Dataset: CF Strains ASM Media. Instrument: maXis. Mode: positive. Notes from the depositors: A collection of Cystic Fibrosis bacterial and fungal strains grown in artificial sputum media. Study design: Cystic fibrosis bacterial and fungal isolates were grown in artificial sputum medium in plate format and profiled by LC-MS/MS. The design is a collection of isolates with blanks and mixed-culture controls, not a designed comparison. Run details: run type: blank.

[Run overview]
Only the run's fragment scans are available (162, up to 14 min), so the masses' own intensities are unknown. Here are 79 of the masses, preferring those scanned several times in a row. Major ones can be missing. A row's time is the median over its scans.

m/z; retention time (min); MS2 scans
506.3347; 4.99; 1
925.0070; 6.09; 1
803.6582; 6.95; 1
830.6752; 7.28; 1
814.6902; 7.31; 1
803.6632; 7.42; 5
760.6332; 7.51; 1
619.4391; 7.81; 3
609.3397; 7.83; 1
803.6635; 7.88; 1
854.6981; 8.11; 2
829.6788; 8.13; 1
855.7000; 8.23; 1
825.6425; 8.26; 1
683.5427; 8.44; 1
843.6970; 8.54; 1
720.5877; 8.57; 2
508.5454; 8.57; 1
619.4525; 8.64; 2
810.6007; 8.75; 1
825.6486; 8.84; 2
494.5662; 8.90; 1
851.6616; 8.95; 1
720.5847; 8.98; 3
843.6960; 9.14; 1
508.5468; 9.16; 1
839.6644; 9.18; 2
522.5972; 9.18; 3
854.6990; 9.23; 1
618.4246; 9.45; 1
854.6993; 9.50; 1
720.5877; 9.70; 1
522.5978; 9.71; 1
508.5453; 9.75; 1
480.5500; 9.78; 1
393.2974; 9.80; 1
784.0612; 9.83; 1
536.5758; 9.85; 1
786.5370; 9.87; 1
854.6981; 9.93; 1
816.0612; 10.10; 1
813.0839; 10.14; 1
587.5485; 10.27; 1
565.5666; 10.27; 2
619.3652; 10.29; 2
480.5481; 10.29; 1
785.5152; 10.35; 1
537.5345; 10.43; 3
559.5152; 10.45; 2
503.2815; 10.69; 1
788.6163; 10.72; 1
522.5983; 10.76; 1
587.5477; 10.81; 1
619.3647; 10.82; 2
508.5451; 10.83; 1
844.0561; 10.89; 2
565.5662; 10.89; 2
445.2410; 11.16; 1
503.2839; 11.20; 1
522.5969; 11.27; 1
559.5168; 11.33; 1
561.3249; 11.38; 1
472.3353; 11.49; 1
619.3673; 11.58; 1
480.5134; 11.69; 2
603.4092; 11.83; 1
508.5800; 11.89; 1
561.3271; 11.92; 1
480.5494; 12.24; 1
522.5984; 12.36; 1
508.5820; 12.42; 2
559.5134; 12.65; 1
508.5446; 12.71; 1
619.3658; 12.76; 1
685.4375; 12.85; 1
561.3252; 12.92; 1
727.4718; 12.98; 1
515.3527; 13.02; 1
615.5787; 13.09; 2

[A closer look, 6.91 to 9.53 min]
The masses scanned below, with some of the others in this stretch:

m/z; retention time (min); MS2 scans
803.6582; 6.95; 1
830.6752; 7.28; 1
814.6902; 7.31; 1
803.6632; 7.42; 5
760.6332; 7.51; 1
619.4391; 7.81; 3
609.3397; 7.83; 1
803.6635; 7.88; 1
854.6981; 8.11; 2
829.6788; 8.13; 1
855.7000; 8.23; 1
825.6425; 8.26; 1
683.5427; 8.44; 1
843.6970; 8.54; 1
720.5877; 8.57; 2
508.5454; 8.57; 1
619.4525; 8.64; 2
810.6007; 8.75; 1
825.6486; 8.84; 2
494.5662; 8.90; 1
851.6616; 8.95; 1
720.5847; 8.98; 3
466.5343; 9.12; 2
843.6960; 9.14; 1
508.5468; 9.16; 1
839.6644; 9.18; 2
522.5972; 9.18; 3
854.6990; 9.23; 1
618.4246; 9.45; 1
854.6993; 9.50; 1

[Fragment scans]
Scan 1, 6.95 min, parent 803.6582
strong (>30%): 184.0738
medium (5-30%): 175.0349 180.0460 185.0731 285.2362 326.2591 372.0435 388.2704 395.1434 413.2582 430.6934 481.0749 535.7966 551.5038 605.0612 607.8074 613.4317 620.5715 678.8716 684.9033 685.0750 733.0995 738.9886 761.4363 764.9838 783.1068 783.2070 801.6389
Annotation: Best ion formula, uncertain: C45H92N2O7P+.
Annotated peaks: m/z 184.0738 C5H15NO4P+

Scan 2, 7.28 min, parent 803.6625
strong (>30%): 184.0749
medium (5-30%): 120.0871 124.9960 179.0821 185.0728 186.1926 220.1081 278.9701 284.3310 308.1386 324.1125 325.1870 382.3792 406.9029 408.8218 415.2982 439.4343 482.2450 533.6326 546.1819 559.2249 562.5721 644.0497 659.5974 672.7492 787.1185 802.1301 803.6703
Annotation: Best ion formula, uncertain: C45H92N2O7P+.
Annotated peaks: m/z 803.6703 C45H92N2O7P+ precursor | m/z 325.1870 C13H30N2O5P+ | m/z 284.3310 C19H42N+ | m/z 220.1081 C9H19NO3P+

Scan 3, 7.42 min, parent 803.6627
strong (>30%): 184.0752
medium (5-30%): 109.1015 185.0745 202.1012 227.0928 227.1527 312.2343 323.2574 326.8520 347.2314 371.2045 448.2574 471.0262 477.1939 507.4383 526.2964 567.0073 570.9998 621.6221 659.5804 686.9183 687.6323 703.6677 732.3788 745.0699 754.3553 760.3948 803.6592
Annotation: Best ion formula, uncertain: C45H92N2O7P+.
Annotated peaks: m/z 803.6592 C45H92N2O7P+ precursor | m/z 347.2314 C20H31N2O3+ | m/z 323.2574 C20H35O3+ | m/z 312.2343 C21H30NO+ | m/z 184.0752 C12H10NO+ | m/z 109.1015 C8H13+

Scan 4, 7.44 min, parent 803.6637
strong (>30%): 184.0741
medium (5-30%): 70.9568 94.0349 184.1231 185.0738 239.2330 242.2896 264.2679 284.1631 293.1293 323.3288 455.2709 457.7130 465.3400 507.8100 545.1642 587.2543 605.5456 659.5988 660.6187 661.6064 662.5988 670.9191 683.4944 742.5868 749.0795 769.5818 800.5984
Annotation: Probably SM 40:1;O3, C45H91N2O7P, as [M+H]+.
Annotated peaks: m/z 323.3288 C22H43O+ | m/z 264.2679 C18H34N+ | m/z 184.0741 C5H15NO4P+

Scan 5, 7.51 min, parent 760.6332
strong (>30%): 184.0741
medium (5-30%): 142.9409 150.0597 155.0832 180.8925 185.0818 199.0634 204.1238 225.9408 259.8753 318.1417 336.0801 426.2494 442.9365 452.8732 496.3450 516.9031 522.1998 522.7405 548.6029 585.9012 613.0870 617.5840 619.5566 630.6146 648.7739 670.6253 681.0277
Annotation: Best ion formula, uncertain: C42H87N3O6P+.
Annotated peaks: m/z 670.6253 C41H85NO3P+ loss of CH2N2O3 | m/z 184.0741 C5H15NO4P+ | m/z 155.0832 C5H16O3P+

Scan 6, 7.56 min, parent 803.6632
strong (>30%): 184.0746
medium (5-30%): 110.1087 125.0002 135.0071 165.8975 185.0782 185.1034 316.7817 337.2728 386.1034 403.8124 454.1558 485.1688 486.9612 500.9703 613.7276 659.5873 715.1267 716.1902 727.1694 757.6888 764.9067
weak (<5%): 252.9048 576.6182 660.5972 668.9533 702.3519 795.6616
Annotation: Best ion formula, uncertain: C45H92N2O7P+.
Annotated peaks: m/z 337.2728 C21H37O3+ | m/z 185.1034 C5H18N2O3P+ | m/z 125.0002 C2H6O4P+

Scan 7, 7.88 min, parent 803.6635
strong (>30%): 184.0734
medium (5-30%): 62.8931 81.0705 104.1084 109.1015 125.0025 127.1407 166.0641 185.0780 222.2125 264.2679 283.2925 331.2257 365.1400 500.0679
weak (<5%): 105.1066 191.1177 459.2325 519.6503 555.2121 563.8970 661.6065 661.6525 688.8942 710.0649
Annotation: Tentatively the lipid SM 40:1;O3 (C45H91N2O7P, [M+H]+).
Annotated peaks: m/z 331.2257 C21H31O3+ | m/z 264.2679 C18H34N+ | m/z 191.1177 C11H15N2O+ | m/z 184.0734 C5H15NO4P+ | m/z 109.1015 C8H13+ | m/z 104.1084 C5H14NO+ | m/z 81.0705 C6H9+

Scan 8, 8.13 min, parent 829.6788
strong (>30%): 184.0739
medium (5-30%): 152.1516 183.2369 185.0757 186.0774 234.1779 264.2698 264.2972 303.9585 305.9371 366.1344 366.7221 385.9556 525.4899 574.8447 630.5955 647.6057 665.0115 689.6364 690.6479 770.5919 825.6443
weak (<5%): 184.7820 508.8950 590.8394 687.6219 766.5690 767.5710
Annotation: Best ion formula, uncertain: C47H94N2O7P+.
Annotated peaks: m/z 690.6479 C41H89NO4P+ loss of C6H5NO3 | m/z 264.2698 C18H34N+ | m/z 184.0739 C5H15NO4P+

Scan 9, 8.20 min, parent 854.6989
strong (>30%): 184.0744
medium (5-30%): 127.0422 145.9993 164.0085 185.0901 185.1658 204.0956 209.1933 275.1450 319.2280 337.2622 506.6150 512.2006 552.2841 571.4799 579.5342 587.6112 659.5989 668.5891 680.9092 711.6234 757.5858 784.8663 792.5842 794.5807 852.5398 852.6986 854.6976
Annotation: [M+H]+ of PC O-42:3, C50H96NO7P (rule-based lipid annotation).
Annotated peaks: m/z 854.6976 C50H97NO7P+ precursor | m/z 659.5989 C43H79O4+ loss of C7H18NO3P | m/z 587.6112 C41H79O+ | m/z 579.5342 C37H71O4+ | m/z 319.2280 C20H31O3+ | m/z 275.1450 C20H19O+ | m/z 145.9993 C4H5NO3P+

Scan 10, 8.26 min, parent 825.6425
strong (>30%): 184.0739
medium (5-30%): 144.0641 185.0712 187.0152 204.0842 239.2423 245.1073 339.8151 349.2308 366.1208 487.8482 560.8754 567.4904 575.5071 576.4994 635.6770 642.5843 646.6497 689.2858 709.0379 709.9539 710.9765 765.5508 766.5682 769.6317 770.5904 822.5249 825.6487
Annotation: Best ion formula, uncertain: C47H90N2O7P+. This scan alone may not settle the call.
Annotated peaks: m/z 825.6487 C47H90N2O7P+ precursor | m/z 766.5682 C44H81NO7P+ loss of C3H9N | m/z 646.6497 C43H84NO2+ loss of C4H6NO5P | m/z 642.5843 C42H76NO3+ loss of C5H14NO4P | m/z 635.6770 C42H87N2O+ loss of C5H3O6P | m/z 576.4994 C36H66NO4+ | m/z 184.0739 C5H15NO4P+

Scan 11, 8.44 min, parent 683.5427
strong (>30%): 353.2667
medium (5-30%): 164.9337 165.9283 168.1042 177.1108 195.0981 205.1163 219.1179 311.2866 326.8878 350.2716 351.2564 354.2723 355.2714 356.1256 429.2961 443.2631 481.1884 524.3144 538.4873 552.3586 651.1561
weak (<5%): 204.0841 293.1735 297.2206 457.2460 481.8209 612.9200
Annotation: Composition C38H76NaO8+; not identified further. This scan alone may not settle the call.
Annotated peaks: m/z 443.2631 C21H40NaO8+ | m/z 195.0981 C9H16NaO3+

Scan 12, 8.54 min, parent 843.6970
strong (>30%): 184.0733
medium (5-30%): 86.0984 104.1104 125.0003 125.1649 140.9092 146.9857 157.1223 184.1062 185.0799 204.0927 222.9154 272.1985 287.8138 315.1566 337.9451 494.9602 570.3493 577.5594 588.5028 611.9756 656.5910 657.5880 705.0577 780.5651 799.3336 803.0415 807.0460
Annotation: Tentatively the lipid PC O-40:3 (C48H92NO7P, [M+NH4]+).
Annotated peaks: m/z 185.0799 C9H13O4+ | m/z 184.0733 C5H15NO4P+ | m/z 157.1223 C9H17O2+ | m/z 125.0003 C2H6O4P+

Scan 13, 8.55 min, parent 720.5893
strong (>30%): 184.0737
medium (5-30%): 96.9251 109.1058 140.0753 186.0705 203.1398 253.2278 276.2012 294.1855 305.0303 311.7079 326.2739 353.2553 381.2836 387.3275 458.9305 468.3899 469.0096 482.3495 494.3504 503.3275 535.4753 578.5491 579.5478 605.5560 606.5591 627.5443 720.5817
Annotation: Lipid: PC O-32:0 (C40H82NO7P, [M+H]+).
Annotated peaks: m/z 627.5443 C38H76O4P+ loss of C2H7NO3 | m/z 606.5591 C35H77NO4P+ loss of C5H6O3 | m/z 578.5491 C37H72NO3+ | m/z 387.3275 C26H43O2+ | m/z 184.0737 C5H15NO4P+

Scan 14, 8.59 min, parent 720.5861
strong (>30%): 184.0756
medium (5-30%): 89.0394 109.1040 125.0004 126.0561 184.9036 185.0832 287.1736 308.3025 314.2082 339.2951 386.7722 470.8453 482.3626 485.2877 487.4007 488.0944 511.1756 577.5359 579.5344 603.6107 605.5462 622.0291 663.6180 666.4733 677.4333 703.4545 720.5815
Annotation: Ion C40H83NO7P+, likely [M+H]+ of C40H82NO7P; structure open. Class: Glycerophospholipids.
Annotated peaks: m/z 579.5344 C37H71O4+ | m/z 482.3626 C24H53NO6P+ | m/z 314.2082 C13H33NO5P+ | m/z 184.0756 C12H10NO+ | m/z 126.0561 C6H8NO2+ | m/z 125.0004 C2H6O4P+ | m/z 89.0394 C7H5+

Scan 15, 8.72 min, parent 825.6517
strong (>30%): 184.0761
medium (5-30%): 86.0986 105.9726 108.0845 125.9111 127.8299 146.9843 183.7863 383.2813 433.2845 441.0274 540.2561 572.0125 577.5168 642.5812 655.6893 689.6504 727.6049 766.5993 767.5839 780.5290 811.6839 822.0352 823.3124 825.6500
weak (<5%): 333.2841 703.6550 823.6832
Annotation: Ion C47H90N2O7P+, likely [M+NH4]+ of C47H86NO7P; structure open.
Annotated peaks: m/z 825.6500 C47H90N2O7P+ precursor | m/z 727.6049 C43H84O6P+ loss of C4H6N2O | m/z 655.6893 C45H87N2+ loss of C2H3O7P | m/z 642.5812 C42H76NO3+ loss of C5H14NO4P | m/z 184.0761 C12H10NO+ | m/z 146.9843 C4H4O4P+

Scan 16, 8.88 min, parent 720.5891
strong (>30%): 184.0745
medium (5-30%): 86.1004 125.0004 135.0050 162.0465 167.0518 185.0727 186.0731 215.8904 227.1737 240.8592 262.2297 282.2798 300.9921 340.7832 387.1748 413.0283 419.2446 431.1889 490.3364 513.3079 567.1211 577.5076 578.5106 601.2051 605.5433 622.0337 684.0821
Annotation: Lipid: PC O-32:0 (C40H82NO7P, [M+H]+).
Annotated peaks: m/z 282.2798 C18H36NO+ | m/z 125.0004 C2H6O4P+

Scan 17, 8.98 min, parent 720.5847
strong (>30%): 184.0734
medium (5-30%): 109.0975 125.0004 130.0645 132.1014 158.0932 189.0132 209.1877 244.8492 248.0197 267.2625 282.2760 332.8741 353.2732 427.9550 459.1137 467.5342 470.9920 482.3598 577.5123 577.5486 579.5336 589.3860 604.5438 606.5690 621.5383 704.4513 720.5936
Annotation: Tentatively the lipid PC O-32:0 (C40H82NO7P, [M+H]+). This scan alone may not settle the call.
Annotated peaks: m/z 720.5936 C40H83NO7P+ precursor | m/z 621.5383 C39H74O3P+ | m/z 604.5438 C35H75NO4P+ loss of C5H8O3 | m/z 579.5336 C37H71O4+ | m/z 482.3598 C24H53NO6P+ | m/z 184.0734 C5H15NO4P+ | m/z 132.1014 C6H14NO2+ | m/z 130.0645 C9H8N+ | m/z 125.0004 C2H6O4P+

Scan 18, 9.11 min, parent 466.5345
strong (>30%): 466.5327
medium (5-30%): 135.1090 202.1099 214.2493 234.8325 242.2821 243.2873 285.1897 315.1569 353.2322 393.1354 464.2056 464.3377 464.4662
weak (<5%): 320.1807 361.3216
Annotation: Best ion formula, uncertain: C32H68N+.

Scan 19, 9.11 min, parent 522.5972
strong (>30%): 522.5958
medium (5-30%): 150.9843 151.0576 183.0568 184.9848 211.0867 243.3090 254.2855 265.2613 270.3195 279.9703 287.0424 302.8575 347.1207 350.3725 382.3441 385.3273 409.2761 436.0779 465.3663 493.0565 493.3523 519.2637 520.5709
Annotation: Best ion formula, uncertain: C36H76N+. This scan alone may not settle the call.

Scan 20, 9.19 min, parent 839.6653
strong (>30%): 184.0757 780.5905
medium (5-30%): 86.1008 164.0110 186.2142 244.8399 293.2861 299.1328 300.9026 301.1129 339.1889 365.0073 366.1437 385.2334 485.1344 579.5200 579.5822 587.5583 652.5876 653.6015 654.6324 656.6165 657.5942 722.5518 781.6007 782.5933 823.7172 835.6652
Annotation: Tentatively the lipid PC O-40:5 (C48H88NO7P, [M+NH4]+).
Annotated peaks: m/z 780.5905 C45H83NO7P+ loss of C3H9N | m/z 722.5518 C42H77NO6P+ loss of C6H15NO | m/z 579.5200 C32H72N2O4P+ | m/z 293.2861 C20H37O+ | m/z 184.0757 C12H10NO+ | m/z 164.0110 C4H7NO4P+

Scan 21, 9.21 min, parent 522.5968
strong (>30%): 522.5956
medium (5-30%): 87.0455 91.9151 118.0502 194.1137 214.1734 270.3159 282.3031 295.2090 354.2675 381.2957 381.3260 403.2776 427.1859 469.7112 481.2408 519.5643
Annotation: Best ion formula, uncertain: C36H76N+.

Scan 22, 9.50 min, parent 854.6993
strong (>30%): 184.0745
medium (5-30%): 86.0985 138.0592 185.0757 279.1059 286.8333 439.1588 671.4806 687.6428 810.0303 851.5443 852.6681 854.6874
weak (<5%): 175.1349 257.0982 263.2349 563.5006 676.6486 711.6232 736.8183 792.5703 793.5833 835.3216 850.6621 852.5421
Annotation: Lipid: PC O-42:3 (C50H96NO7P, [M+H]+). Sum composition; the individual chains are not resolved.
Annotated peaks: m/z 563.5006 C36H67O4+ | m/z 263.2349 C18H31O+

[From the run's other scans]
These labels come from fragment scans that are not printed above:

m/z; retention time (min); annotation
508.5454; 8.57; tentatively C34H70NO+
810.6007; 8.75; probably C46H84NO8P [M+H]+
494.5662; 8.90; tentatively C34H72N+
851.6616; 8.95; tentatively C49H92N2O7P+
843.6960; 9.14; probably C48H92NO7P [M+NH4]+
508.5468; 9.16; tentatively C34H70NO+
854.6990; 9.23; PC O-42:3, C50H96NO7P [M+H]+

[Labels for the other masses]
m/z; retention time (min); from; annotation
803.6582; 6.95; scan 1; tentatively C45H92N2O7P+
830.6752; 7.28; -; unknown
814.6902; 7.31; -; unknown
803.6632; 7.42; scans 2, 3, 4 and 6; likely SM 40:1;O3, C45H91N2O7P [M+H]+
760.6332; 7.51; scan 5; tentatively C42H87N3O6P+
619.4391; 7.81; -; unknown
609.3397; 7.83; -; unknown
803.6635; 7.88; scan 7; tentatively SM 40:1;O3, C45H91N2O7P [M+H]+
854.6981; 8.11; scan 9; PC O-42:3, C50H96NO7P [M+H]+
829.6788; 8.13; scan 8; tentatively C47H94N2O7P+
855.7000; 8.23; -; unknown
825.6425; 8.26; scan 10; tentatively C47H90N2O7P+
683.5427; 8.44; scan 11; probably C38H76NaO8+
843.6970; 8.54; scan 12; tentatively PC O-40:3, C48H92NO7P [M+NH4]+
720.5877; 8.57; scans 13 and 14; PC O-32:0, C40H82NO7P [M+H]+
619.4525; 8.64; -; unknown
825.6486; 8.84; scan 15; probably C47H86NO7P [M+NH4]+
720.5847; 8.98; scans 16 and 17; PC O-32:0, C40H82NO7P [M+H]+
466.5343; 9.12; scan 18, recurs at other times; tentatively C32H68N+ (perhaps background, or a peak's tail)
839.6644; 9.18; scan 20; tentatively PC O-40:5, C48H88NO7P [M+NH4]+
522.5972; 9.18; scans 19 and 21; tentatively C36H76N+
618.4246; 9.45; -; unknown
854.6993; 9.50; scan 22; PC O-42:3, C50H96NO7P [M+H]+